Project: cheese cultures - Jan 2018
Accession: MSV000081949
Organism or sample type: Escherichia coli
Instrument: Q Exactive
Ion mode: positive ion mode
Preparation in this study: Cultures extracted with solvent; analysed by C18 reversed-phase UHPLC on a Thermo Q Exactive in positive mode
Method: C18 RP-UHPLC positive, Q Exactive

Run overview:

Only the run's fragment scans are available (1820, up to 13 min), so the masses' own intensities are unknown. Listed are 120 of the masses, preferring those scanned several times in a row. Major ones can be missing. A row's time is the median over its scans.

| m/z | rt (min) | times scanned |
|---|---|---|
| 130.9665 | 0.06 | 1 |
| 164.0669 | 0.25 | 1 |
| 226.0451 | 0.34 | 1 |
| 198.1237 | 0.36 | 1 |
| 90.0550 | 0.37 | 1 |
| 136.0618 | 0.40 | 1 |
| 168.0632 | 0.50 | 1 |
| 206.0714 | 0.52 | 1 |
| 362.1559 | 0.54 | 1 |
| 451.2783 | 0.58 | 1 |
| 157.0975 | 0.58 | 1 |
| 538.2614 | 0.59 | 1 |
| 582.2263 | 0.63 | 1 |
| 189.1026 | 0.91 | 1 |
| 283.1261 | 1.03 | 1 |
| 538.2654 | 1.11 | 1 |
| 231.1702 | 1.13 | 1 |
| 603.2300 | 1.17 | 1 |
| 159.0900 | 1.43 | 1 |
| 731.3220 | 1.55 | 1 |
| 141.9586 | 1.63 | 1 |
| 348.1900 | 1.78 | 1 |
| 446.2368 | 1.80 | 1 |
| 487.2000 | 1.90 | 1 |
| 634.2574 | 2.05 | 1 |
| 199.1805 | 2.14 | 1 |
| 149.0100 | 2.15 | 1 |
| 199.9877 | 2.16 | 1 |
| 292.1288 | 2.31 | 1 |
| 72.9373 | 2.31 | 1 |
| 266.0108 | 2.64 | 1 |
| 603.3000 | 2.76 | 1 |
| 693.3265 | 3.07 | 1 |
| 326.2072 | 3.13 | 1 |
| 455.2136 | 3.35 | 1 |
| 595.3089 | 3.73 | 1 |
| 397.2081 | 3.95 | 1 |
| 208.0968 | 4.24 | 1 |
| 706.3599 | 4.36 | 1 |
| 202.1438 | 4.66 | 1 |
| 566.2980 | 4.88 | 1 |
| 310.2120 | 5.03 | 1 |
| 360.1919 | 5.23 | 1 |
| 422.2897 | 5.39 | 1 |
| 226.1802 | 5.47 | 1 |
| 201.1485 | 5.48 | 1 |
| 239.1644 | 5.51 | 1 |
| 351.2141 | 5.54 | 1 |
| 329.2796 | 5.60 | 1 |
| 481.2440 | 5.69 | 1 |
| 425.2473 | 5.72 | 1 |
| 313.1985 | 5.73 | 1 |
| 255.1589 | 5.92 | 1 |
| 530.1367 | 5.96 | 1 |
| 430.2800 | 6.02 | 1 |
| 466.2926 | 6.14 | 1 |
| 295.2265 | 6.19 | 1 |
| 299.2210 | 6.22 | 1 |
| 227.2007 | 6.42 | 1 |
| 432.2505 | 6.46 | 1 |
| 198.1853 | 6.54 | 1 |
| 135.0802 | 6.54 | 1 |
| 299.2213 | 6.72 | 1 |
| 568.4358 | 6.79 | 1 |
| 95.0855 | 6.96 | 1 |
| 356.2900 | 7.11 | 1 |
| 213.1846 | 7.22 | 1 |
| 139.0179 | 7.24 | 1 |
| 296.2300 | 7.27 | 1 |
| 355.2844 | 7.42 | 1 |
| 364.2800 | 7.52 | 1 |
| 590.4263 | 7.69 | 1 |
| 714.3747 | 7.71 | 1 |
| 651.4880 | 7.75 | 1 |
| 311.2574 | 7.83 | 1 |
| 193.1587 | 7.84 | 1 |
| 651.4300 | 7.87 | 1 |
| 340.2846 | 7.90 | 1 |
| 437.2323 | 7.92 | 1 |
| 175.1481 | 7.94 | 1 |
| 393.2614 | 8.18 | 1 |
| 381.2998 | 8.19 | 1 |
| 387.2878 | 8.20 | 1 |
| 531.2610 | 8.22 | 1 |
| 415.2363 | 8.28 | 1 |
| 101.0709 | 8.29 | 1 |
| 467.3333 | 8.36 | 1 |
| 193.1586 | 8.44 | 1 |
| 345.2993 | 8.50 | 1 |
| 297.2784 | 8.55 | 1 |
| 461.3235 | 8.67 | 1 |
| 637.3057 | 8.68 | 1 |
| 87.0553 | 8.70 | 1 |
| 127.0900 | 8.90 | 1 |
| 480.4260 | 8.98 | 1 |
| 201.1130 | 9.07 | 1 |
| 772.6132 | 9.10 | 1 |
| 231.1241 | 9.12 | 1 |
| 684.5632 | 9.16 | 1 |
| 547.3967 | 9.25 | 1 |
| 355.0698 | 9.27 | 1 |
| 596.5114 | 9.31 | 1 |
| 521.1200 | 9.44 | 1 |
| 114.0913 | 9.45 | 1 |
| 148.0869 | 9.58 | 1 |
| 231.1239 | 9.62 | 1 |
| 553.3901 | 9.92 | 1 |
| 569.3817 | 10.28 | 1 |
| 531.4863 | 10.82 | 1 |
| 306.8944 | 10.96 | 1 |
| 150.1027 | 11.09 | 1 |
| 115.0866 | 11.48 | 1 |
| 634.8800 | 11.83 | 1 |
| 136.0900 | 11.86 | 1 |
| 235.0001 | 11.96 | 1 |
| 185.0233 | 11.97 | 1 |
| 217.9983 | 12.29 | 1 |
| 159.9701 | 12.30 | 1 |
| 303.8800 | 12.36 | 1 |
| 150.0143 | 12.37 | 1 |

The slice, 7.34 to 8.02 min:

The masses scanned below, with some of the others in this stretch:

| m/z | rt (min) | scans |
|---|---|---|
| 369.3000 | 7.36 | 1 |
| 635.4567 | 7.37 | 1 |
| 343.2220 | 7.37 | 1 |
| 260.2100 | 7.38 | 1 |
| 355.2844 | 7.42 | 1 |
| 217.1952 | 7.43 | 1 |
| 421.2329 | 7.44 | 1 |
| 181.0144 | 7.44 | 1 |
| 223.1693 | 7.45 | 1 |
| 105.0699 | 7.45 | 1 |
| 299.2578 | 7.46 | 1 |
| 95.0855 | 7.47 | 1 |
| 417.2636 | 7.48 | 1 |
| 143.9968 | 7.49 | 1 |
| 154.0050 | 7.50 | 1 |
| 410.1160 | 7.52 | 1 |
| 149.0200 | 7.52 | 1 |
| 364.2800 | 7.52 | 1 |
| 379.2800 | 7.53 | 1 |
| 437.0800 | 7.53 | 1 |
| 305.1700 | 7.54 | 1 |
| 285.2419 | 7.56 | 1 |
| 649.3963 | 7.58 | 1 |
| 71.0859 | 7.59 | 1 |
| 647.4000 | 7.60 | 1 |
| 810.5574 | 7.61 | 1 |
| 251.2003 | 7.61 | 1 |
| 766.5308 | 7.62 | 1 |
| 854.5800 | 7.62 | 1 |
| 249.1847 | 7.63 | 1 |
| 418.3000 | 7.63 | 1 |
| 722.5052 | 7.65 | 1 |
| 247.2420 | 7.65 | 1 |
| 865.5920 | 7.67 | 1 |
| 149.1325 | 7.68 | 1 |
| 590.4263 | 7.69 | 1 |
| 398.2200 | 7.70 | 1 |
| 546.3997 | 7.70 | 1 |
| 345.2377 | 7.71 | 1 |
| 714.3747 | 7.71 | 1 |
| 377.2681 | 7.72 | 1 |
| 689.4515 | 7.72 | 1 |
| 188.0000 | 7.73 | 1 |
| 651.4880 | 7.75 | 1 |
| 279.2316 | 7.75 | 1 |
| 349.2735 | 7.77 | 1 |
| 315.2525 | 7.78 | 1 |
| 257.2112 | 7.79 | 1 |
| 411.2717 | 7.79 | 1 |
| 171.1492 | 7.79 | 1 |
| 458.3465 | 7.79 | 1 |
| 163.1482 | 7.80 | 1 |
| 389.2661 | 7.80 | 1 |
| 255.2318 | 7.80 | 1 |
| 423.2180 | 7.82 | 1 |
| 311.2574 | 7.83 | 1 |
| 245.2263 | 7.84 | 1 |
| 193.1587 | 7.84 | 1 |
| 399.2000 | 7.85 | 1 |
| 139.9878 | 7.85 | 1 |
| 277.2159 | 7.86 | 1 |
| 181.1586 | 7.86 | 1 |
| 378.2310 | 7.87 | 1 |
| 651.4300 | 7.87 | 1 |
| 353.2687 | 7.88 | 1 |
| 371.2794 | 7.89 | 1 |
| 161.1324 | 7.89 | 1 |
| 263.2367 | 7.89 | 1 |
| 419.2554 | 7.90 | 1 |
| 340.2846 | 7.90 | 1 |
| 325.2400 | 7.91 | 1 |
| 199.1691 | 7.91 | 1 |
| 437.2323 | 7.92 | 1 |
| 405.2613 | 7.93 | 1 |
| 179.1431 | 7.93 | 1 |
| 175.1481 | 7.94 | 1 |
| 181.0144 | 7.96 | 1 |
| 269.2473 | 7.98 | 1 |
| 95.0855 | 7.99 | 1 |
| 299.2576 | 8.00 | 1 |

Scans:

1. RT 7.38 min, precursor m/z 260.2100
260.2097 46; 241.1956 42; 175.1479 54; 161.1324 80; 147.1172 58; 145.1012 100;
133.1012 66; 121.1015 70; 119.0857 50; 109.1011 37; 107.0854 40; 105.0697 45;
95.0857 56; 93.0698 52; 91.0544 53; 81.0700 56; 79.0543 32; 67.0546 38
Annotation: Small ions: 121.1015 C9H13+, 109.1011 C8H13+, 107.0854 C8H11+, 105.0697 C8H9+, 95.0857 C7H11+, 93.0698 C7H9+, 81.0700 C6H9+, 79.0543 C6H7+, 67.0546 C5H7+.

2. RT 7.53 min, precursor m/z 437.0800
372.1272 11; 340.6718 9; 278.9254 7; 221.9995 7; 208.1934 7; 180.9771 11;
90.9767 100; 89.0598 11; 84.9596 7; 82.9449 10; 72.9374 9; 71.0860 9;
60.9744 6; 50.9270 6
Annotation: Likely inorganic or metal-containing ion. Estimated probability 0.65.

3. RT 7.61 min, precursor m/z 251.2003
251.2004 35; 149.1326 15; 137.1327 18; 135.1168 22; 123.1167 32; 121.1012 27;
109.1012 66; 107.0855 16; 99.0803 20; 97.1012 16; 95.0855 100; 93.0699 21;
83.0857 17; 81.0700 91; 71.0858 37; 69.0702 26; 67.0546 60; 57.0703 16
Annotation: Ion formula C16H27O2+; adduct and structure open. Estimated probability 1.00.
Fragment ions:
251.2004 precursor
149.1326 C11H17+
137.1327 C10H17+
135.1168 C10H15+
123.1167 C9H15+
121.1012 C9H13+
109.1012 C8H13+
107.0855 C8H11+
99.0803 C6H11O+
97.1012 C7H13+
95.0855 C7H11+
93.0699 C7H9+
83.0857 C6H11+
81.0700 C6H9+
71.0858 C5H11+
69.0702 C5H9+
67.0546 C5H7+
57.0703 C4H9+

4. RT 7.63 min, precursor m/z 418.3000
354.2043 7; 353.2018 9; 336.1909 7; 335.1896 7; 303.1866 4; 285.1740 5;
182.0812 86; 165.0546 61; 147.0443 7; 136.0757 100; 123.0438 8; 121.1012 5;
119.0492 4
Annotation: Formula candidates: C22H44NO4S+ 0.08. Small ions: 136.0757 C8H10NO+, 123.0438 C7H7O2+.

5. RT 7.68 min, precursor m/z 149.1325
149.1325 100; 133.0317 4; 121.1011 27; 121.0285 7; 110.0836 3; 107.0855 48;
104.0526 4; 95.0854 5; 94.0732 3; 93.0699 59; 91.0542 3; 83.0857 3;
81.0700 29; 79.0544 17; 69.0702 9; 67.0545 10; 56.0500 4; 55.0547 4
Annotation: Ion formula C11H17+; adduct and structure open. Estimated probability 1.00.
Fragment ions:
149.1325 precursor
121.1011 C9H13+
107.0855 C8H11+
95.0854 C7H11+
93.0699 C7H9+
91.0542 C7H7+
83.0857 C6H11+
81.0700 C6H9+
79.0544 C6H7+
69.0702 C5H9+
67.0545 C5H7+
55.0547 C4H7+

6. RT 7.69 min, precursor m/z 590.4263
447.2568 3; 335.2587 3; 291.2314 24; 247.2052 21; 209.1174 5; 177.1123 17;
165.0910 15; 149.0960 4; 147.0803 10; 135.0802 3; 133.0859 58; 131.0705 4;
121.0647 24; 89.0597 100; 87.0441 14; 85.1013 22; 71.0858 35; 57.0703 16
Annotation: Tentatively CCCCCCCCCc1ccc(OCCOCCOCCOCCOCCOCCOCCOCCO)cc1 or a related isomer (C31H56O9, [M+NH4]+). Estimated probability 0.52. Likely class: Phenol ethers.
Structure candidates for C31H56O9 [M+NH4]+, most likely first:
CCCCCCCCCc1ccc(OCCOCCOCCOCCOCCOCCOCCOCCO)cc1 0.30
CCCCCCC(C)(C)c1ccc(OCCOCCOCCOCCOCCOCCOCCOCCO)cc1 0.20
other 0.50
Fragment ions:
291.2314 C19H31O2+
247.2052 C17H27O+
209.1174 C12H17O3+
165.0910 C10H13O2+
149.0960 C10H13O+
147.0803 C10H11O+
131.0705 C6H11O3+
121.0647 C8H9O+
87.0441 C4H7O2+
85.1013 C6H13+
71.0858 C5H11+
57.0703 C4H9+

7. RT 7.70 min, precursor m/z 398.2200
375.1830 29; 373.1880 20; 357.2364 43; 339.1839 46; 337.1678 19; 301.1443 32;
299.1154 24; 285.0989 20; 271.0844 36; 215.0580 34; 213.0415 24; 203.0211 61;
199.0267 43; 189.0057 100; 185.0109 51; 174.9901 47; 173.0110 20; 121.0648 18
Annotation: Small ions: 121.0648 C8H9O+.

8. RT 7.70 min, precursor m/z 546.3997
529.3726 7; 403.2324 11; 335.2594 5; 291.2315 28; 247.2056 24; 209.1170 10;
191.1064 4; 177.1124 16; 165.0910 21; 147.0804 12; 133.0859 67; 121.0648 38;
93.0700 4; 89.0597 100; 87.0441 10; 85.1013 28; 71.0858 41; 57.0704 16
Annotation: Tentatively CCCCCCCCCc1ccc(OCCOCCOCCOCCOCCOCCOCCO)cc1 or a related isomer (C29H52O8, [M+NH4]+). Estimated probability 0.52. Likely class: Benzene and substituted derivatives.
Structure candidates for C29H52O8 [M+NH4]+, most likely first:
CCCCCCCCCc1ccc(OCCOCCOCCOCCOCCOCCOCCO)cc1 0.22
CCCCCCC(C)(C)c1ccc(OCCOCCOCCOCCOCCOCCOCCO)cc1 0.18
other 0.60
Fragment ions:
529.3726 C29H53O8+
403.2324 C20H35O8+
291.2315 C19H31O2+
247.2056 C17H27O+
209.1170 C12H17O3+
165.0910 C10H13O2+
147.0804 C10H11O+
121.0648 C8H9O+
93.0700 C7H9+
87.0441 C4H7O2+
85.1013 C6H13+
71.0858 C5H11+
57.0704 C4H9+

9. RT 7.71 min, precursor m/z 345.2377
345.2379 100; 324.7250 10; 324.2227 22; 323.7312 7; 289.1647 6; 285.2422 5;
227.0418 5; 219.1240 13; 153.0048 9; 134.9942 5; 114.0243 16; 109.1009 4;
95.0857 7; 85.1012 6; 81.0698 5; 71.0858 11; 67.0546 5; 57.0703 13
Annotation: Small ions: 109.1009 C8H13+, 95.0857 C7H11+, 85.1012 C6H13+, 81.0698 C6H9+, 71.0858 C5H11+, 67.0546 C5H7+, 57.0703 C4H9+.

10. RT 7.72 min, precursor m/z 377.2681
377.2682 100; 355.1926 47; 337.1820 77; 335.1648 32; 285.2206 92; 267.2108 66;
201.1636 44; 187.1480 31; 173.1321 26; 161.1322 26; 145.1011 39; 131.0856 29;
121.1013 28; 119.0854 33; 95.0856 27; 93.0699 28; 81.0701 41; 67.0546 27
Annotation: Probably MG 20:5, C23H36O4, as [M+H]+. Estimated probability 0.79.
Fragment ions:
377.2682 precursor
285.2206 C20H29O+
267.2108 C20H27+
201.1636 C15H21+
187.1480 C14H19+
173.1321 C13H17+
161.1322 C12H17+
145.1011 C11H13+
131.0856 C10H11+
121.1013 C9H13+
119.0854 C9H11+
95.0856 C7H11+
93.0699 C7H9+
81.0701 C6H9+
67.0546 C5H7+

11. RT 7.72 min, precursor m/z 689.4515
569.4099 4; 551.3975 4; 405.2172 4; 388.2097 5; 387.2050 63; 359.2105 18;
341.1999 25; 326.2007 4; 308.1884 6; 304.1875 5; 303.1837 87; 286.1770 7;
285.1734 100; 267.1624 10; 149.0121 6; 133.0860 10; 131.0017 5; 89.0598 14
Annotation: Small ions: 133.0860 C6H13O3+, 89.0598 C4H9O2+.

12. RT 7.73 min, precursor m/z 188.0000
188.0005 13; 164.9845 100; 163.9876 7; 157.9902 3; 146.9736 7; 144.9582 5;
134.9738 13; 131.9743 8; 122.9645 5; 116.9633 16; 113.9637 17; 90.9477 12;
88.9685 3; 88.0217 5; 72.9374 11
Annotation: Likely inorganic or metal-containing ion. Estimated probability 0.80.

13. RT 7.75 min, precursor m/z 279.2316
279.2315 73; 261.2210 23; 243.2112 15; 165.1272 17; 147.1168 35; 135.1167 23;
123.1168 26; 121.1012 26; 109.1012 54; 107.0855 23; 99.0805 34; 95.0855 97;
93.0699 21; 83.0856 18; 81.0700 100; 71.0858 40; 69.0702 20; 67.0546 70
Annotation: Ion formula C18H31O2+; adduct and structure open. Estimated probability 1.00. Likely class: Fatty Acyls.
Fragment ions:
279.2315 precursor
261.2210 C18H29O+
243.2112 C18H27+
165.1272 C11H17O+
147.1168 C11H15+
135.1167 C10H15+
123.1168 C9H15+
121.1012 C9H13+
109.1012 C8H13+
107.0855 C8H11+
99.0805 C6H11O+
95.0855 C7H11+
93.0699 C7H9+
83.0856 C6H11+
81.0700 C6H9+
71.0858 C5H11+
69.0702 C5H9+
67.0546 C5H7+

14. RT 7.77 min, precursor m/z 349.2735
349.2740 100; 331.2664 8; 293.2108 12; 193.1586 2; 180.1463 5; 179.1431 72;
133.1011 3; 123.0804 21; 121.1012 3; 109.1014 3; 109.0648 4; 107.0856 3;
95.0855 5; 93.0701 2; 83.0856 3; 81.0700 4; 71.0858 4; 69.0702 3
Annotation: Tentatively 12,15-Epoxy-13,14-dimethyleicosa-10,12,14-trienoic acid, CCCCCc1oc(C=CCCCCCCCCC(=O)O)c(C)c1C or a related isomer (C22H36O3, [M+H]+). Estimated probability 0.52.
Structure candidates for C22H36O3 [M+H]+, most likely first:
12,15-Epoxy-13,14-dimethyleicosa-10,12,14-trienoic acid, CCCCCc1oc(C=CCCCCCCCCC(=O)O)c(C)c1C 0.47
other 0.53
Fragment ions:
349.2740 precursor
293.2108 C18H29O3+
179.1431 C12H19O+
123.0804 C8H11O+
121.1012 C9H13+
109.0648 C7H9O+
107.0856 C8H11+
95.0855 C7H11+
81.0700 C6H9+
71.0858 C5H11+
69.0702 C5H9+

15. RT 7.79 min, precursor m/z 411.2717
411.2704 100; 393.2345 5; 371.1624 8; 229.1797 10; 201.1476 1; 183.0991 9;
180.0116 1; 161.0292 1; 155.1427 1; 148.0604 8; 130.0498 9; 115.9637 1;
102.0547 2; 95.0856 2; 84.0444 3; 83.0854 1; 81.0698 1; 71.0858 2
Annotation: Ion formula C21H40NaO6+; adduct and structure open. A better scan would help confirm this.

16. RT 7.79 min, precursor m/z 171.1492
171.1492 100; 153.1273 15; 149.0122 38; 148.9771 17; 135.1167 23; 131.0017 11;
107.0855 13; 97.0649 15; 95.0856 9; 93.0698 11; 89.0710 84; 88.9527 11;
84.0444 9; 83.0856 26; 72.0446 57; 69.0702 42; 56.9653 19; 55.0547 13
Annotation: Likely formula C9H18N2O ([M+H]+, ion C9H19N2O+). A better scan would help confirm this. Estimated probability 0.87.
Fragment ions:
171.1492 precursor
107.0855 C8H11+
97.0649 C6H9O+
95.0856 C7H11+
93.0698 C7H9+
89.0710 C3H9N2O+
84.0444 C4H6NO+
83.0856 C6H11+
72.0446 C3H6NO+
69.0702 C5H9+
55.0547 C4H7+

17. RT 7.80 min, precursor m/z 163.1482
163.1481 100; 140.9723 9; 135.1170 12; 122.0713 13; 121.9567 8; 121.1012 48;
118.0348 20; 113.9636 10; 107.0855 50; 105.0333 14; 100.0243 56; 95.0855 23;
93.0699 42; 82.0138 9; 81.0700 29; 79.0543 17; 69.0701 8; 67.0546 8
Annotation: Ion formula C12H19+; adduct and structure open. Estimated probability 0.98.
Fragment ions:
163.1481 precursor
135.1170 C10H15+
121.1012 C9H13+
107.0855 C8H11+
95.0855 C7H11+
93.0699 C7H9+
81.0700 C6H9+
79.0543 C6H7+
69.0701 C5H9+
67.0546 C5H7+

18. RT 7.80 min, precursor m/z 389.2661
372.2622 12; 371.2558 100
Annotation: Ion formula probably C22H38NaO4+. This ion alone may not settle the call. Estimated probability 0.63.
Fragment ions:
372.2622 C22H37NaO3+•
371.2558 C22H36NaO3+

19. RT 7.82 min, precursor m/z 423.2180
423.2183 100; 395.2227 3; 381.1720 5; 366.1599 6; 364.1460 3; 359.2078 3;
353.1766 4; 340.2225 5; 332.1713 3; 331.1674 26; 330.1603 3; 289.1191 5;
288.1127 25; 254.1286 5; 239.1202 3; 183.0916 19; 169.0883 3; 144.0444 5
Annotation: Likely formula C27H26N4O ([M+H]+, ion C27H27N4O+). Estimated probability 0.87.
Fragment ions:
423.2183 precursor
395.2227 C26H27N4+
381.1720 C24H21N4O+
366.1599 C24H20N3O+
364.1460 C24H18N3O+
353.1766 C23H21N4+
331.1674 C21H21N3O+•
330.1603 C21H20N3O+
288.1127 C18H14N3O+
254.1286 C15H16N3O+
183.0916 C12H11N2+
169.0883 C12H11N+•
144.0444 C9H6NO+

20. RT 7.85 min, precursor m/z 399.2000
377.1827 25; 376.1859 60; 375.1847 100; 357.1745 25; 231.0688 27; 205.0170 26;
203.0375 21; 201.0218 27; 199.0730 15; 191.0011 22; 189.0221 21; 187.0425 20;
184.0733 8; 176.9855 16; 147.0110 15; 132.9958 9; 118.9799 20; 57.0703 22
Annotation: Small ions: 57.0703 C4H9+.

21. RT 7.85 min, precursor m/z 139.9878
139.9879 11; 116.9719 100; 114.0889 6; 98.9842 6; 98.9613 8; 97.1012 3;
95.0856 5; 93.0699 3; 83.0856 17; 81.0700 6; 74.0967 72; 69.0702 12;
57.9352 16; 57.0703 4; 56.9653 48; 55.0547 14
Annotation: Unassigned.

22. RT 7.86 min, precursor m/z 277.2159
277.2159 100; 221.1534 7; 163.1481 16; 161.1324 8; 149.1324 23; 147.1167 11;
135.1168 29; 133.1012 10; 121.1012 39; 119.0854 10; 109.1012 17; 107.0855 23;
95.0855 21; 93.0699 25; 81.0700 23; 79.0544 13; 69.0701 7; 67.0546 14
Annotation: Ion formula C18H29O2+; adduct and structure open. Estimated probability 1.00.
Fragment ions:
277.2159 precursor
221.1534 C14H21O2+
163.1481 C12H19+
161.1324 C12H17+
149.1324 C11H17+
147.1167 C11H15+
135.1168 C10H15+
133.1012 C10H13+
121.1012 C9H13+
119.0854 C9H11+
109.1012 C8H13+
107.0855 C8H11+
95.0855 C7H11+
93.0699 C7H9+
81.0700 C6H9+
79.0544 C6H7+
69.0701 C5H9+
67.0546 C5H7+

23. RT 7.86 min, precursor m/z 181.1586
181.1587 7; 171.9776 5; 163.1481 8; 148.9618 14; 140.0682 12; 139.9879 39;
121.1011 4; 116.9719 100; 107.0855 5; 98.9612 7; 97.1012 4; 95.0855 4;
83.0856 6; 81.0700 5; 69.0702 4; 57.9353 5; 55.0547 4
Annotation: Ion formula C12H21O+; adduct and structure open. Some main peaks are unassigned, so the spectrum may be mixed.

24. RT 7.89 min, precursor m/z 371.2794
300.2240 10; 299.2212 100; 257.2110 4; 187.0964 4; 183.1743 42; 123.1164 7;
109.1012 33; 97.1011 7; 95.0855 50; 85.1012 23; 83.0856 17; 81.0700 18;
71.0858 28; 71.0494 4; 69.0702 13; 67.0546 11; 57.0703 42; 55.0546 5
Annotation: Ion formula probably C21H39O5+.
Fragment ions:
299.2212 C17H31O4+
183.1743 C12H23O+
123.1164 C9H15+
109.1012 C8H13+
97.1011 C7H13+
95.0855 C7H11+
85.1012 C6H13+
83.0856 C6H11+
81.0700 C6H9+
71.0858 C5H11+
71.0494 C4H7O+
69.0702 C5H9+
67.0546 C5H7+
57.0703 C4H9+
55.0546 C4H7+

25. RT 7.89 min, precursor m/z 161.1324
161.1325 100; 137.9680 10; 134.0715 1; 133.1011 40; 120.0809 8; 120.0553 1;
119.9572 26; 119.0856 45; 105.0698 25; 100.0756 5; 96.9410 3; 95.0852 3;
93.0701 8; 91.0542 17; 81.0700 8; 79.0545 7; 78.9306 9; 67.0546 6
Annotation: Losses from the precursor: C2H4 to 133.1011, C3H6 to 119.0856, C4H8 to 105.0698, C5H8 to 93.0701. Small ions: 133.1011 C10H13+, 119.0856 C9H11+, 105.0698 C8H9+, 95.0852 C7H11+, 93.0701 C7H9+, 91.0542 C7H7+, 81.0700 C6H9+, 79.0545 C6H7+, 67.0546 C5H7+.

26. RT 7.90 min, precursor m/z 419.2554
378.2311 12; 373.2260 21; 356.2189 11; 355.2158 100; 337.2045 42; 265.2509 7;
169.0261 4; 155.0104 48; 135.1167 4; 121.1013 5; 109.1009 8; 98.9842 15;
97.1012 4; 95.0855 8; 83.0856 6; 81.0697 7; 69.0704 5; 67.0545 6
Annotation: Ion formula C21H40O6P+; adduct and structure open. A better scan would help confirm this. Some main peaks are unassigned, so the spectrum may be mixed.

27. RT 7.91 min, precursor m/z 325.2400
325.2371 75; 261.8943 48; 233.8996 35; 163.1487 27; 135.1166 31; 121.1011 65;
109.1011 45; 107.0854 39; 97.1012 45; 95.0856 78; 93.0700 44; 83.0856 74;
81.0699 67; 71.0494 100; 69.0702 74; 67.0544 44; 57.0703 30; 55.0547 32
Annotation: Small ions: 163.1487 C12H19+, 135.1166 C10H15+, 121.1011 C9H13+, 109.1011 C8H13+, 107.0854 C8H11+, 97.1012 C7H13+, 95.0856 C7H11+, 93.0700 C7H9+, 83.0856 C6H11+, 81.0699 C6H9+, 71.0494 C4H7O+, 69.0702 C5H9+, 67.0544 C5H7+, 57.0703 C4H9+, 55.0547 C4H7+.

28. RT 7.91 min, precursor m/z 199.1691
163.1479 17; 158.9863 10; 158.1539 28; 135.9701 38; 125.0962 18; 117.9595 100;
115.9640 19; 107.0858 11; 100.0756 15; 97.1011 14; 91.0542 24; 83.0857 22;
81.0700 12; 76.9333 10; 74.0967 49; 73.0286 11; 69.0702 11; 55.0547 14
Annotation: Likely formula C12H22O2 ([M+H]+, ion C12H23O2+). Some main peaks are unassigned, so the spectrum may be mixed.

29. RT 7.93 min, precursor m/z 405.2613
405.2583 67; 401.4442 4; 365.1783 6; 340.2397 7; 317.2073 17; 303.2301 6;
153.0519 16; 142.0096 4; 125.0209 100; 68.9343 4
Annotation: Formula candidates: C22H38NaO5+ 0.10.

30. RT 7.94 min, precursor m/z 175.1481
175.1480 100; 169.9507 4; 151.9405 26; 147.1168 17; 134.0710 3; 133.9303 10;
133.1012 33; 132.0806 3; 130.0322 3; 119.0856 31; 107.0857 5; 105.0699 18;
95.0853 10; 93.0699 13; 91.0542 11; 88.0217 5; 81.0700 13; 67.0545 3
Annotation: Ion formula C13H19+; adduct and structure open. Estimated probability 1.00.
Fragment ions:
175.1480 precursor
147.1168 C11H15+
133.1012 C10H13+
119.0856 C9H11+
107.0857 C8H11+
105.0699 C8H9+
95.0853 C7H11+
93.0699 C7H9+
91.0542 C7H7+
81.0700 C6H9+
67.0545 C5H7+

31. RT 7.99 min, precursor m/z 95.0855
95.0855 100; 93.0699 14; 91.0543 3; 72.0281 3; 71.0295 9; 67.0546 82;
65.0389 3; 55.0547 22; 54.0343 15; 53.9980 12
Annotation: Ion formula C7H11+; adduct and structure open. Possibly formed in the source. Estimated probability 1.00.
Fragment ions:
95.0855 precursor
67.0546 C5H7+
55.0547 C4H7+

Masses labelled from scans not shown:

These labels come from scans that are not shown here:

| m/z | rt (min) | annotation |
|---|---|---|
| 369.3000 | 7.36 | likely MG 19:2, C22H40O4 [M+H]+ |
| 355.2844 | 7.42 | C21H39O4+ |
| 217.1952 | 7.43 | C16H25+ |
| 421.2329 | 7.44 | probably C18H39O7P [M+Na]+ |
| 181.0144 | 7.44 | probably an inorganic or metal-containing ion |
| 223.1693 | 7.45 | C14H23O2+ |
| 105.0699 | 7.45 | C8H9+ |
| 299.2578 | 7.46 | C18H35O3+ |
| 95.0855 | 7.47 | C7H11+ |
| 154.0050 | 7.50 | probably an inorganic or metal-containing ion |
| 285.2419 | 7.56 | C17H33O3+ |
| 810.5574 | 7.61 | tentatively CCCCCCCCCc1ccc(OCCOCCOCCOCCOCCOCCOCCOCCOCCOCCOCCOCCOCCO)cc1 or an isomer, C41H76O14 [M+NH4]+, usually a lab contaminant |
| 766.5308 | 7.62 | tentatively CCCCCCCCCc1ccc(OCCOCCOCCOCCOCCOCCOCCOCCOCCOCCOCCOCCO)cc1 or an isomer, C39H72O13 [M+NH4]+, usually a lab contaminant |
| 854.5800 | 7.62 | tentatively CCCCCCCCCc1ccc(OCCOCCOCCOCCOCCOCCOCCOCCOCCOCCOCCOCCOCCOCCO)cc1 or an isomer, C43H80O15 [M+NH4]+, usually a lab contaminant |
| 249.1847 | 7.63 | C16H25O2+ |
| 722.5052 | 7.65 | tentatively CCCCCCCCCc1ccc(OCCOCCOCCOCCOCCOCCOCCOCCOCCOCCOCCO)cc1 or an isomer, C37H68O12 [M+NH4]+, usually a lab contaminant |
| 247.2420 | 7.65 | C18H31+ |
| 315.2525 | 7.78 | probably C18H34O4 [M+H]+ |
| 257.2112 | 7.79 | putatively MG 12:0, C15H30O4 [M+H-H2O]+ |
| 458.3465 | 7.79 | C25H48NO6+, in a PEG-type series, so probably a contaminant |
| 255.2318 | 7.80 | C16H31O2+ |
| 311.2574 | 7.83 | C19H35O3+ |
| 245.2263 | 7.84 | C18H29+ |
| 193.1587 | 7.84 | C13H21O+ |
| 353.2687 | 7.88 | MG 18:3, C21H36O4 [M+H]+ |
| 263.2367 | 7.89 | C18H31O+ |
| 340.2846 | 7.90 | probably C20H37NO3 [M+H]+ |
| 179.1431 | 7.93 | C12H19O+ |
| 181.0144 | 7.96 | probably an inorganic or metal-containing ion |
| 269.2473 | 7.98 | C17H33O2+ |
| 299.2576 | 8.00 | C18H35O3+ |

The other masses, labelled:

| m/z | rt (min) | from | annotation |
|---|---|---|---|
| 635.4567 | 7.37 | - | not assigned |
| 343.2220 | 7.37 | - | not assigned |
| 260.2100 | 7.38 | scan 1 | not assigned |
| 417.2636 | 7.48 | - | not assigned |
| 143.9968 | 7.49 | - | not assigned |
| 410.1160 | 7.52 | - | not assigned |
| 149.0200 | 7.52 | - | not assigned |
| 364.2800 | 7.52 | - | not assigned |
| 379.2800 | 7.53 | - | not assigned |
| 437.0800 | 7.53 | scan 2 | probably an inorganic or metal-containing ion |
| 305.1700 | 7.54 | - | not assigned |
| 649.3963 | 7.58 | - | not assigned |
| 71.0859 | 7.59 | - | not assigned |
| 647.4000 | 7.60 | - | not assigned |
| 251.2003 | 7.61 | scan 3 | C16H27O2+ |
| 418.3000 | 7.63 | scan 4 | not assigned |
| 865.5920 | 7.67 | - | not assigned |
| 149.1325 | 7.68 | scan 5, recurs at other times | C11H17+ (perhaps background, or a peak's tail) |
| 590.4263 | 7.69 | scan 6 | tentatively CCCCCCCCCc1ccc(OCCOCCOCCOCCOCCOCCOCCOCCO)cc1 or an isomer, C31H56O9 [M+NH4]+, usually a lab contaminant |
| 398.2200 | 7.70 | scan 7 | not assigned |
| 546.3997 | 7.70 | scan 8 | tentatively CCCCCCCCCc1ccc(OCCOCCOCCOCCOCCOCCOCCO)cc1 or an isomer, C29H52O8 [M+NH4]+, usually a lab contaminant |
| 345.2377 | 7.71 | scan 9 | not assigned |
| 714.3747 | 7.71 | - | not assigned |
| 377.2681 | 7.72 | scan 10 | likely MG 20:5, C23H36O4 [M+H]+ |
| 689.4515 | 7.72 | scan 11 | not assigned |
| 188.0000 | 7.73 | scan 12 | probably an inorganic or metal-containing ion |
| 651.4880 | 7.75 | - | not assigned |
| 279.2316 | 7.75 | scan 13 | C18H31O2+ |
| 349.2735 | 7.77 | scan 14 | tentatively 12,15-Epoxy-13,14-dimethyleicosa-10,12,14-trienoic acid or an isomer, C22H36O3 [M+H]+ |
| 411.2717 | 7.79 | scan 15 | probably C21H40NaO6+ |
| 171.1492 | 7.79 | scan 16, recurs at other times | probably C9H18N2O [M+H]+ (perhaps background, or a peak's tail) |
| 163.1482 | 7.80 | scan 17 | C12H19+ |
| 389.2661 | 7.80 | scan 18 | tentatively C22H38NaO4+ |
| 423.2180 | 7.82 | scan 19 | probably C27H26N4O [M+H]+ |
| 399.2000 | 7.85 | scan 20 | not assigned |
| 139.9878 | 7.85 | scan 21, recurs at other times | not assigned (perhaps background, or a peak's tail) |
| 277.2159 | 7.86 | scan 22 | C18H29O2+ |
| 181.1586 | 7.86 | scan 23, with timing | probably [M+H-H2O]+ of the molecule that gives 199.1691 (C12H22O2) |
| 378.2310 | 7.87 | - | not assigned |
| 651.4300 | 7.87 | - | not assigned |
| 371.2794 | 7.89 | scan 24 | tentatively C21H39O5+ |
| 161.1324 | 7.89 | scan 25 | not assigned |
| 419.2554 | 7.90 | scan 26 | probably C21H40O6P+ (the spectrum may be mixed) |
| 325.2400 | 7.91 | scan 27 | not assigned |
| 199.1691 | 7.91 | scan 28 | probably C12H22O2 [M+H]+ (the spectrum may be mixed) |
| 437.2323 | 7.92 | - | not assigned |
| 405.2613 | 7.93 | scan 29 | not assigned |
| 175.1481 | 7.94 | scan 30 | C13H19+ |
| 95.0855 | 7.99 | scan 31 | C7H11+ |

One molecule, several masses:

- At 7.91 min, 2 masses probably come from one molecule, C12H22O2: 199.1691 [M+H]+ and 181.1586 [M+H-H2O]+.